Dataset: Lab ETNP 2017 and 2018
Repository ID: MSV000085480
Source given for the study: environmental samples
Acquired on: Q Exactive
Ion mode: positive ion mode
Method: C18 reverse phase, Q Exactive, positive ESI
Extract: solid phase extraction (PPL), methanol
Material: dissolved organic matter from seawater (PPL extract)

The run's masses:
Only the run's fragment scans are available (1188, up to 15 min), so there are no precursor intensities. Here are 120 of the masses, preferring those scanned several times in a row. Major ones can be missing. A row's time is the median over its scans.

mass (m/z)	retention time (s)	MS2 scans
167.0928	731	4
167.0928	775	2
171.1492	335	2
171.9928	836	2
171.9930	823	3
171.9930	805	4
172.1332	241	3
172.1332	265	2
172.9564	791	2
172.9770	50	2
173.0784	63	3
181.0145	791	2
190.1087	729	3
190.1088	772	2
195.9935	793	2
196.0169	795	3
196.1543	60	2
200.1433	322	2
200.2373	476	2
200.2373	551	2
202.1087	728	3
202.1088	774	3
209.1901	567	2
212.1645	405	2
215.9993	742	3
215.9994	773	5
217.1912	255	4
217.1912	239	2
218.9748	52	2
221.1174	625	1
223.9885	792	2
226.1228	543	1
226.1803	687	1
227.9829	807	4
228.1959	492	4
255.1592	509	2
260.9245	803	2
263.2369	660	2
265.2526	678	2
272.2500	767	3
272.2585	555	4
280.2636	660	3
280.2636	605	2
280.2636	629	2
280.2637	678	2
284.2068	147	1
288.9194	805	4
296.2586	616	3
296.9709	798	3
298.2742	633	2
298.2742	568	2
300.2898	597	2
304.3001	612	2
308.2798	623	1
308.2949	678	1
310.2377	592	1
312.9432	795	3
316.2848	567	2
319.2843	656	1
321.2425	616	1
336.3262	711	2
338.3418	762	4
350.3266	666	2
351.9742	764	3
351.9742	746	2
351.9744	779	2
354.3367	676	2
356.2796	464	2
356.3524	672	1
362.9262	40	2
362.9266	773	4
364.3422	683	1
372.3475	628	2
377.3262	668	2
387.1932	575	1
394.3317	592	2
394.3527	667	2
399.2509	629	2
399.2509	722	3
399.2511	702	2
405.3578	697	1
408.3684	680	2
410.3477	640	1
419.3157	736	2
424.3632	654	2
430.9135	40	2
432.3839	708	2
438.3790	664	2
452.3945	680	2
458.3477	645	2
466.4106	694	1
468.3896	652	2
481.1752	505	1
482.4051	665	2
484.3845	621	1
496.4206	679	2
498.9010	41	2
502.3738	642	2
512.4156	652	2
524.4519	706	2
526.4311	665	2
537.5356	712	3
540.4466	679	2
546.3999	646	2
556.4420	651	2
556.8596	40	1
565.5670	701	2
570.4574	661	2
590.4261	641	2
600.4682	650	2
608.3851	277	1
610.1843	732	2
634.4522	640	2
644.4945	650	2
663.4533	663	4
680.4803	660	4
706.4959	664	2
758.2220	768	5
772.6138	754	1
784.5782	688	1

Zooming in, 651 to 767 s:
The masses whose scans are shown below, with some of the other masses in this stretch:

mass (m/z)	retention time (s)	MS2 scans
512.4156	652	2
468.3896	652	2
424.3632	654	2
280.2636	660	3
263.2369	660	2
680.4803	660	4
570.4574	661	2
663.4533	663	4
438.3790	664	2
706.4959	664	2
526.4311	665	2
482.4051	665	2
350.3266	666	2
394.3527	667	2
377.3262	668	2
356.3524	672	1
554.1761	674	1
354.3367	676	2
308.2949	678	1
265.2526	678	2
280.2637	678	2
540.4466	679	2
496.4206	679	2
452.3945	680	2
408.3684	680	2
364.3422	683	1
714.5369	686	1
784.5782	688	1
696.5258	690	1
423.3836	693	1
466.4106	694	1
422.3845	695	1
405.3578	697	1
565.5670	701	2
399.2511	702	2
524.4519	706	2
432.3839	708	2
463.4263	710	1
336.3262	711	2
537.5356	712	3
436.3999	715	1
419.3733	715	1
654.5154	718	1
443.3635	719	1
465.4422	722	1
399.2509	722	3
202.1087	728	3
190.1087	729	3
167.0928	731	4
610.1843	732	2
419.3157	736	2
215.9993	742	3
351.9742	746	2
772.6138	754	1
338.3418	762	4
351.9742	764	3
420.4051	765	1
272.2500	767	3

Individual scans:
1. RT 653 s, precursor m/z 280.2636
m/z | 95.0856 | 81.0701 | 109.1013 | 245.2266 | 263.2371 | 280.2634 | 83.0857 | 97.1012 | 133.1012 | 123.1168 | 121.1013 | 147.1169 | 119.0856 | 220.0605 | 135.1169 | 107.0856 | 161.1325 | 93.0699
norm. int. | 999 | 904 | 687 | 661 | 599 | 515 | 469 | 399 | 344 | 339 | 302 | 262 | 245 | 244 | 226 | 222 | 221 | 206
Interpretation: Ion formula C18H34NO+; adduct and structure open. Estimated probability 0.99. Class: Fatty Acyls.

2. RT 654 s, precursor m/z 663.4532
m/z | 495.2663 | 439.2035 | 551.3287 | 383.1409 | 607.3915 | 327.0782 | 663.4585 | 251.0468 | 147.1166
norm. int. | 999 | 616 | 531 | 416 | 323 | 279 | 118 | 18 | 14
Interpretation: Neutral formula C42H63O4P ([M+H]+); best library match Tris(2,4-di-tert-butylphenyl)phosphate, SMILES CC(C)(C)c1ccc(OP(=O)(Oc2ccc(C(C)(C)C)cc2C(C)(C)C)Oc2ccc(C(C)(C)C)cc2C(C)(C)C)c(C(C)(C)C)c1.

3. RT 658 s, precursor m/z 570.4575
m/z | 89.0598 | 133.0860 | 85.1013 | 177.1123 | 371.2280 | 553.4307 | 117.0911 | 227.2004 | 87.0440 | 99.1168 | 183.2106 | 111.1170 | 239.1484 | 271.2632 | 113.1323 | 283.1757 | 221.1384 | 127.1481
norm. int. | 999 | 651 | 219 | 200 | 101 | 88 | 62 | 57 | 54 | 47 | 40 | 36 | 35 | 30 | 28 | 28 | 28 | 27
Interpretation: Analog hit: Polidocanol | CCCCCCCCCCCCOCCOCCOCCOCCOCCOCCOCCOCCOCCO | [M+NH4]+ | delta -30.0106 | -CH2O. (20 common, 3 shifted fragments) That gives C29H60O9 ([M+NH4]+). Treat the relationship as a lead only.

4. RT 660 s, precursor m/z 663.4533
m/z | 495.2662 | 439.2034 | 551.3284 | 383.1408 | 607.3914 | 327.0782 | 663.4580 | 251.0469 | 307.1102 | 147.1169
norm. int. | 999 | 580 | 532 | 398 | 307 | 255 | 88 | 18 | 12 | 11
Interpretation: [M+H]+ of Tris(2,4-di-tert-butylphenyl)phosphate (C42H63O4P); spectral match. CC(C)(C)c1ccc(OP(=O)(Oc2ccc(C(C)(C)C)cc2C(C)(C)C)Oc2ccc(C(C)(C)C)cc2C(C)(C)C)c(C(C)(C)C)c1. (Organic phosphoric acids and derivatives)

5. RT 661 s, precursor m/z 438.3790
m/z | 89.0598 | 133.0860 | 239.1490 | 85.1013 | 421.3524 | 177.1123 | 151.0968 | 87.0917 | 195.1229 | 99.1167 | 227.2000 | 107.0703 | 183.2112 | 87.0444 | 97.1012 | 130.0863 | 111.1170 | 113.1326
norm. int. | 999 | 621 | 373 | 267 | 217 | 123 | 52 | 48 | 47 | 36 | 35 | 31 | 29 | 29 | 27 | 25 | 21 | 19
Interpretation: Ion C23H52NO6+, likely [M+NH4]+ of C23H48O6; structure open. Estimated probability 0.99. Class: Organooxygen compounds.

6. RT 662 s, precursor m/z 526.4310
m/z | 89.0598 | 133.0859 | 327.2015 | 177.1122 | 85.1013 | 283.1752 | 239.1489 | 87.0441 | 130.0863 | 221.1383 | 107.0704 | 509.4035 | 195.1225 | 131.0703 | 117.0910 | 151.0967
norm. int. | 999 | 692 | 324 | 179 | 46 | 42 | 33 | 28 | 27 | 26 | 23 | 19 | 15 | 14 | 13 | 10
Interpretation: Ion C27H60NO8+, likely [M+NH4]+ of C27H56O8; structure open. Estimated probability 0.99.
Ranked candidates for C27H56O8 [M+NH4]+:
- CCCCCCCCCCCCCOCCOCCOCCOCCOCCOCCOCCO 19%
- CCCCCCCCCCCC(C)OCCOCCOCCOCCOCCOCCOCCO (in silico) 10%
- something else 71%

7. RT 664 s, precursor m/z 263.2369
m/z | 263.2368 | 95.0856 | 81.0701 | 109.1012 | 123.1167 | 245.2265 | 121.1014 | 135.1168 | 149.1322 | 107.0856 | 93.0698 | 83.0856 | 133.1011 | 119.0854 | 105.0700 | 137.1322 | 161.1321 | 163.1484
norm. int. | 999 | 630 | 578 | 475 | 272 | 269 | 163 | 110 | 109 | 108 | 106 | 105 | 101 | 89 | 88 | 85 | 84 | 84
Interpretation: Ion formula C18H31O+; adduct and structure open. Estimated probability 0.99. Class: Fatty Acyls.

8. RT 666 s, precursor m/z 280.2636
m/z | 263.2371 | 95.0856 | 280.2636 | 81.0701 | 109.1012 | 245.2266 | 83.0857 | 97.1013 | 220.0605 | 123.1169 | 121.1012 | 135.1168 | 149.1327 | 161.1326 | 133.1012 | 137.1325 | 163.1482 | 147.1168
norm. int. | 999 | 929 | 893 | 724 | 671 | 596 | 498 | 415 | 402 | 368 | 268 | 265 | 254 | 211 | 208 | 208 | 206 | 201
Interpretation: Assigned product ions: 263.2371 C18H31O+, 95.0856 C7H11+. Ion formula C18H34NO+; adduct and structure open. Estimated probability 0.99. Class: Fatty Acyls.

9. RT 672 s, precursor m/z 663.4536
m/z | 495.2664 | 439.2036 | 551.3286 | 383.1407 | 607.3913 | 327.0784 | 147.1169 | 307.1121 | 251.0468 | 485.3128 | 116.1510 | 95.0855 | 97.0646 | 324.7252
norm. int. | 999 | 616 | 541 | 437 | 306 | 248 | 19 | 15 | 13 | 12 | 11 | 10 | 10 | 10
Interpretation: Fragments: 551.3286 C34H48O4P+, 495.2664 C30H40O4P+, 439.2036 C26H32O4P+. [M+H]+, C42H63O4P, C(C)(C)(C)c1ccc(OP(=O)(Oc2ccc(C(C)(C)C)cc2C(C)(C)C)Oc2ccc(C(C)(C)C)cc2C(C)(C)C)c(C(C)(C)C)c1, Tris(2,4-di-tert-butylphenyl)phosphate [level 2]

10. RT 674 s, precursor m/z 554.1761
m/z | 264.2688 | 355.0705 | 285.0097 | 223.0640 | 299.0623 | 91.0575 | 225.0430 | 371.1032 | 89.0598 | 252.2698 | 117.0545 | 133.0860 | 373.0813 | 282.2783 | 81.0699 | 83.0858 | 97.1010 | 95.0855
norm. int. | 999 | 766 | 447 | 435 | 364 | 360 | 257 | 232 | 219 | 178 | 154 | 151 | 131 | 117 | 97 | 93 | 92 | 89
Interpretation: Likely siloxane background ion. Estimated probability 0.95.

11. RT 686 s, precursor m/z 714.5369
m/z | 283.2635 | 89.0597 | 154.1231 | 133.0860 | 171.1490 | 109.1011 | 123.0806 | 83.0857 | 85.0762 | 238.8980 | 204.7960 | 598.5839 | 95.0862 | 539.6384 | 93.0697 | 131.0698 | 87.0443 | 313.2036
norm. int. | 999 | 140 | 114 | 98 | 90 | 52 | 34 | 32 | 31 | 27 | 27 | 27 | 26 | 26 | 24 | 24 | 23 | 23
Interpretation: Assigned ions: 283.2635 C18H35O2+, 154.1231 C9H16NO+, 133.0860 C6H13O3+, 109.1011 C8H13+, 89.0597 C4H9O2+. Ion C36H76NO12+, likely [M+NH4]+ of C36H72O12; structure open. Estimated probability 0.94. Class: Fatty Acyls.
Ranked candidates for C36H72O12 [M+NH4]+:
- CCCCCCCCCCCCCCCC(=O)OCCOCCOCCOCCOCCOCCOCCOCCOCCOCCO 51%
- something else 49%

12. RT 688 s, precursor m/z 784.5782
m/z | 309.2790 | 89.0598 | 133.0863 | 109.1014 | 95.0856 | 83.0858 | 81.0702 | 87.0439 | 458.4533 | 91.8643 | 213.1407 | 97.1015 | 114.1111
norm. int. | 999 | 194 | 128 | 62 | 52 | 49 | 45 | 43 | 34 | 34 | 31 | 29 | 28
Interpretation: Ion C40H82NO13+, likely [M+NH4]+ of C40H78O13; structure open. Estimated probability 0.96.
Ranked candidates for C40H78O13 [M+NH4]+:
- CCCCCCCCC=CCCCCCCCC(=O)OCCOCCOCCOCCOCCOCCOCCOCCOCCOCCOCCO (in silico) 20%
- something else 80%

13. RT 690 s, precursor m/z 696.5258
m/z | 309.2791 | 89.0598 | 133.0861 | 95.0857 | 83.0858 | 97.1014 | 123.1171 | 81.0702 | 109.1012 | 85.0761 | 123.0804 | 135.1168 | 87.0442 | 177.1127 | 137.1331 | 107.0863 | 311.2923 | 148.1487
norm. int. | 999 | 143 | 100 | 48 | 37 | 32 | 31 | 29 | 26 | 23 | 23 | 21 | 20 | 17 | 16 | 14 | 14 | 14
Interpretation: Tentatively CCCCCCCCC=CCCCCCCCC(=O)OCCOCCOCCOCCOCCOCCOCCOCCOCCO or a related isomer (C36H70O11, [M+NH4]+). Estimated probability 0.63. Class: Fatty Acyls.

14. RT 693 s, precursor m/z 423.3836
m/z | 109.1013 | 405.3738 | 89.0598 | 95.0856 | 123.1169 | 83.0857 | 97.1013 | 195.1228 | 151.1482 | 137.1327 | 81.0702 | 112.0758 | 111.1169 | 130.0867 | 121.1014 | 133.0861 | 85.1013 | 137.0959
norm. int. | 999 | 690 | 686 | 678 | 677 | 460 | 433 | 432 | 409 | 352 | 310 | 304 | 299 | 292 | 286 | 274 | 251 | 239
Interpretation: Neutral losses: H2O to 405.3738. Ion C27H51O3+, likely [M+H]+ of C27H50O3; structure open. Estimated probability 0.85.

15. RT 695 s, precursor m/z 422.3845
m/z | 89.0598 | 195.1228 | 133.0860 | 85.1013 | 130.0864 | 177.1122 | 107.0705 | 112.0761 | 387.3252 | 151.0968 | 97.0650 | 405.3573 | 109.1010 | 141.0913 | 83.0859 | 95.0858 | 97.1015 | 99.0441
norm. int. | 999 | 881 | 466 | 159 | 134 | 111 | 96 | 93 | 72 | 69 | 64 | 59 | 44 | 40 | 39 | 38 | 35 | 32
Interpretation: Ion C23H52NO5+, likely [M+NH4]+ of C23H48O5; structure open. Estimated probability 0.95. Class: Organooxygen compounds.
Ranked candidates for C23H48O5 [M+NH4]+:
- 2-[2-[2-(2-pentadecoxyethoxy)ethoxy]ethoxy]ethanol, CCCCCCCCCCCCCCCOCCOCCOCCOCCO 52%
- something else 48%

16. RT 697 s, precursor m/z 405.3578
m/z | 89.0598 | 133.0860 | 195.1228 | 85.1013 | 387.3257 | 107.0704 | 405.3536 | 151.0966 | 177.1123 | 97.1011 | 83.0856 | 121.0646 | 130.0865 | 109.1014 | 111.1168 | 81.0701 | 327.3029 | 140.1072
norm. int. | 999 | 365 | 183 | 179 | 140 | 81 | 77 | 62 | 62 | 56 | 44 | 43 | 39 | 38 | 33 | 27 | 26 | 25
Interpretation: Elutes with scan 15, and the two masses fit one molecule, C23H48O5, as [M+NH4]+ there and [M+H]+ here. Fragment formulas: 195.1228 C8H19O5+, 151.0966 C6H15O4+, 107.0704 C4H11O3+, 85.1013 C6H13+. Tentatively 2-[2-[2-(2-pentadecoxyethoxy)ethoxy]ethoxy]ethanol, CCCCCCCCCCCCCCCOCCOCCOCCOCCO or a related isomer (C23H48O5, [M+H]+). Estimated probability 0.68. Class: Organooxygen compounds.

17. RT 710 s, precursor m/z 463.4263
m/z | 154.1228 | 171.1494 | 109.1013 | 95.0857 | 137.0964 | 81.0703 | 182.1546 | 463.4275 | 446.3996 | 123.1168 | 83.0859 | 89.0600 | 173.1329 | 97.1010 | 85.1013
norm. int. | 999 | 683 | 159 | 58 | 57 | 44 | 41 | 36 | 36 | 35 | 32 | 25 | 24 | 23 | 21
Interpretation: Ion C29H55N2O2+, likely [M+H]+ of C29H54N2O2; structure open. Estimated probability 0.72.

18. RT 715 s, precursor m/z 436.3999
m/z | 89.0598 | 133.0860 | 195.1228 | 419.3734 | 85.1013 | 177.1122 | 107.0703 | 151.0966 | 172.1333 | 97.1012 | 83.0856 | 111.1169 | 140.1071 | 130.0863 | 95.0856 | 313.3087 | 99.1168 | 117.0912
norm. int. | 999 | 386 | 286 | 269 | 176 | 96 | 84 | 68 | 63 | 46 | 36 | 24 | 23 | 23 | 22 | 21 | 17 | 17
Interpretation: Neutral losses: NH3 to 419.3734. Peaks explained: 419.3734 C24H51O5+, 195.1228 C8H19O5+, 85.1013 C6H13+. [M+NH4]+ of C24H50O5; probably 2-[2-[2-(2-hexadecoxyethoxy)ethoxy]ethoxy]ethanol, CCCCCCCCCCCCCCCCOCCOCCOCCOCCO or a near isomer. Estimated probability 0.72. Class: Organooxygen compounds.

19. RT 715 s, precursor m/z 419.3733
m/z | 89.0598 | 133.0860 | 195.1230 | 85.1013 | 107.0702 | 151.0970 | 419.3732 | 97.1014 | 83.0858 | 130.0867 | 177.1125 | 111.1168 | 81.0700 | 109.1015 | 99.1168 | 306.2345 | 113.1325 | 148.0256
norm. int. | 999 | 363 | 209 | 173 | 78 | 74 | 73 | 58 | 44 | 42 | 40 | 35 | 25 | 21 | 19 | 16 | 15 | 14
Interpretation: Elutes with scan 18, and together they fit one molecule, C24H50O5, as [M+NH4]+ there and [M+H]+ here. That would make the ion C24H51O5+.

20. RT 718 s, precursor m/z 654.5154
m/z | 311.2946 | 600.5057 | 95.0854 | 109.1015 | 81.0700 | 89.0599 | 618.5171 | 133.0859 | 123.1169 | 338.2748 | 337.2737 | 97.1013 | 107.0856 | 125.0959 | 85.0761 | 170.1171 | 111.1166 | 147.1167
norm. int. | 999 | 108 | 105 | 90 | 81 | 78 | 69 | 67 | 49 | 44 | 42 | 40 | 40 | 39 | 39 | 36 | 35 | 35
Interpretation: Best ion formula, uncertain: C34H72NO10+. Another ion of the same compound would help confirm this. Estimated probability 0.66.

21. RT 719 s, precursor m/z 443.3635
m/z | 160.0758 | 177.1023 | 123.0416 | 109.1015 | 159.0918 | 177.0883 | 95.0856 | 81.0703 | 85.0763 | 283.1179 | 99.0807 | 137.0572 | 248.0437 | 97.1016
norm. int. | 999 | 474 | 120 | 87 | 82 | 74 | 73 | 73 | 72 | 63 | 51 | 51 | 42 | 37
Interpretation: Assigned product ions: 177.1023 C10H13N2O+, 160.0758 C10H10NO+. Ion C28H47N2O2+, likely [M+H]+ of C28H46N2O2; structure open. Estimated probability 0.94.

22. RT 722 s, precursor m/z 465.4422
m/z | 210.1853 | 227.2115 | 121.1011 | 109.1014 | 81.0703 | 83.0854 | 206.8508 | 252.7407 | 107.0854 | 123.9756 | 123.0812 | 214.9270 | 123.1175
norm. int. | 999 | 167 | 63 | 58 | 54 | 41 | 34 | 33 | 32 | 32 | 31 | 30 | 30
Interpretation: Ion formula C29H57N2O2+; adduct and structure open. Estimated probability 0.96.

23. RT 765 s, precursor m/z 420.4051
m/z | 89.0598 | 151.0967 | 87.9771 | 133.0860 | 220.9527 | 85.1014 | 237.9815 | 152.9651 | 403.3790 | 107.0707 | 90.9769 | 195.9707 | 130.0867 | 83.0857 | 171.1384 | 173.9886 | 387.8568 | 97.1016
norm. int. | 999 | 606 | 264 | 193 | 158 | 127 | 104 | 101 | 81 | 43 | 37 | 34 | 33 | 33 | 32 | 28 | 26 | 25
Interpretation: Ion C24H54NO4+, likely [M+NH4]+ of C24H50O4; structure open. Estimated probability 0.97. Class: Organooxygen compounds.
Ranked candidates for C24H50O4 [M+NH4]+:
- 2-[2-(2-octadecoxyethoxy)ethoxy]ethanol, CCCCCCCCCCCCCCCCCCOCCOCCOCCO 48%
- something else 52%

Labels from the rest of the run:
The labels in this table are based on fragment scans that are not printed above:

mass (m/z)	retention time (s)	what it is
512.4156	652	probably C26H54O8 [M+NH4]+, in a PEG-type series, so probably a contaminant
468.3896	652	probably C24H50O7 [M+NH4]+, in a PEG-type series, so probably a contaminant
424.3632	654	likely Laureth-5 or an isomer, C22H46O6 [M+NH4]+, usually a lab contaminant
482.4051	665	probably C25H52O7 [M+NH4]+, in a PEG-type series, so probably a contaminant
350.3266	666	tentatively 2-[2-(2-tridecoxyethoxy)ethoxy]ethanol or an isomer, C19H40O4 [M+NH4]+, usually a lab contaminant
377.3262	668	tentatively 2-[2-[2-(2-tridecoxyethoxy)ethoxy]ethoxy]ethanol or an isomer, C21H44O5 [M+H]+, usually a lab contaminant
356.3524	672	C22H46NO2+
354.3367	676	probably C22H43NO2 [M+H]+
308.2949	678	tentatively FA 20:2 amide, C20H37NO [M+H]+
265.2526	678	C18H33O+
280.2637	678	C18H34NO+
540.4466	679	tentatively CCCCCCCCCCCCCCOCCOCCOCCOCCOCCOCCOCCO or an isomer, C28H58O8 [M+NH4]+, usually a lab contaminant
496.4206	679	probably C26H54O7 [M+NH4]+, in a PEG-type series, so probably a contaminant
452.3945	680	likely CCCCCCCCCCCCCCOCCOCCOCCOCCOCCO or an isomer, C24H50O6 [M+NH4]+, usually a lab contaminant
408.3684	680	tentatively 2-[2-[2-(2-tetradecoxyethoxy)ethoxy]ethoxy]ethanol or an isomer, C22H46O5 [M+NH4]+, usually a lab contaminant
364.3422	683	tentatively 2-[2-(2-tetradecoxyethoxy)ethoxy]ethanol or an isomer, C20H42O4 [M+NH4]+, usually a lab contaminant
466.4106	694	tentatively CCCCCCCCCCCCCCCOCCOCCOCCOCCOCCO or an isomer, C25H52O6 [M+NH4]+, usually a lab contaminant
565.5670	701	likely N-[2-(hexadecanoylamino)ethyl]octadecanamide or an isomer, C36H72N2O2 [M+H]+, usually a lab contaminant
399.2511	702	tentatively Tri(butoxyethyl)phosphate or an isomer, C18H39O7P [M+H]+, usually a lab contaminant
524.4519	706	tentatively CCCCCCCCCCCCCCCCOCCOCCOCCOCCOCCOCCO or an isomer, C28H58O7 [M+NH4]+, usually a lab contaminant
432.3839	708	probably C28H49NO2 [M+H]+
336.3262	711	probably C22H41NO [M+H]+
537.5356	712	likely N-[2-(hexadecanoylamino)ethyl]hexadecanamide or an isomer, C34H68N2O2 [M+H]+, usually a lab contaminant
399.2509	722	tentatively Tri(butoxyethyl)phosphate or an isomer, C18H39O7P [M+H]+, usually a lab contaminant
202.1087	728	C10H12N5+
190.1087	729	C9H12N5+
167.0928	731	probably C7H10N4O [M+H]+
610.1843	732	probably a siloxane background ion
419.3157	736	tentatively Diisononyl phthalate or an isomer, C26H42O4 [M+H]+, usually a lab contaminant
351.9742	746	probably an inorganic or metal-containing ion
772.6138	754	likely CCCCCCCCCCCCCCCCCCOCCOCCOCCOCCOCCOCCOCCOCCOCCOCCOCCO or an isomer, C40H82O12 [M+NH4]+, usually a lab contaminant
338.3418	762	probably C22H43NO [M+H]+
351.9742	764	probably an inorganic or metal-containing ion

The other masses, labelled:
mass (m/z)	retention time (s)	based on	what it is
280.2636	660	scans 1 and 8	C18H34NO+
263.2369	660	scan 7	C18H31O+
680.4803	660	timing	probably [M+NH4]+ of the molecule that gives 663.4533 (putatively Tris(2,4-di-tert-butylphenyl)phosphate), usually a lab contaminant
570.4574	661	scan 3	probably C29H60O9 [M+NH4]+, in a PEG-type series, so probably a contaminant
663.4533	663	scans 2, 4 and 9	putatively Tris(2,4-di-tert-butylphenyl)phosphate, C42H63O4P [M+H]+, usually a lab contaminant
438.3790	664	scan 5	probably C23H48O6 [M+NH4]+, in a PEG-type series, so probably a contaminant
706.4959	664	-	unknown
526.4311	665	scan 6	probably C27H56O8 [M+NH4]+, in a PEG-type series, so probably a contaminant
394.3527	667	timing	probably [M+NH4]+ of the molecule that gives 377.3262 (C21H44O5), usually a lab contaminant
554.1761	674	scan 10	probably a siloxane background ion
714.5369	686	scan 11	probably C36H72O12 [M+NH4]+
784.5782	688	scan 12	probably C40H78O13 [M+NH4]+
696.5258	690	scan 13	tentatively CCCCCCCCC=CCCCCCCCC(=O)OCCOCCOCCOCCOCCOCCOCCOCCOCCO or an isomer, C36H70O11 [M+NH4]+, usually a lab contaminant
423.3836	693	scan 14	probably C27H50O3 [M+H]+
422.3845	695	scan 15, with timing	probably [M+NH4]+ of the molecule that gives 405.3578 (C23H48O5), usually a lab contaminant
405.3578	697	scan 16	tentatively 2-[2-[2-(2-pentadecoxyethoxy)ethoxy]ethoxy]ethanol or an isomer, C23H48O5 [M+H]+, usually a lab contaminant
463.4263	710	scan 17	probably C29H54N2O2 [M+H]+
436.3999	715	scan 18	likely 2-[2-[2-(2-hexadecoxyethoxy)ethoxy]ethoxy]ethanol or an isomer, C24H50O5 [M+NH4]+, usually a lab contaminant
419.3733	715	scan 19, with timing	probably [M+H]+ of the molecule that gives 436.3999 (C24H50O5), usually a lab contaminant
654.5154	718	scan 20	tentatively C34H72NO10+
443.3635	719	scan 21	probably C28H46N2O2 [M+H]+
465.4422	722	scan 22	C29H57N2O2+
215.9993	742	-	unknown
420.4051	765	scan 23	probably C24H50O4 [M+NH4]+, in a PEG-type series, so probably a contaminant
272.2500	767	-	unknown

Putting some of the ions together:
- At 663 s, 2 masses probably come from one molecule, putatively Tris(2,4-di-tert-butylphenyl)phosphate (C42H63O4P), usually a lab contaminant: 663.4533 [M+H]+ and 680.4803 [M+NH4]+.
- At 668 s, 2 masses probably come from one molecule, tentatively 2-[2-[2-(2-tridecoxyethoxy)ethoxy]ethoxy]ethanol or an isomer (C21H44O5), usually a lab contaminant: 377.3262 [M+H]+ and 394.3527 [M+NH4]+.
- At 697 s, 2 masses probably come from one molecule, tentatively 2-[2-[2-(2-pentadecoxyethoxy)ethoxy]ethoxy]ethanol or an isomer (C23H48O5), usually a lab contaminant: 405.3578 [M+H]+ and 422.3845 [M+NH4]+.
- At 715 s, 2 masses probably come from one molecule, likely 2-[2-[2-(2-hexadecoxyethoxy)ethoxy]ethoxy]ethanol or an isomer (C24H50O5), usually a lab contaminant: 436.3999 [M+NH4]+ and 419.3733 [M+H]+.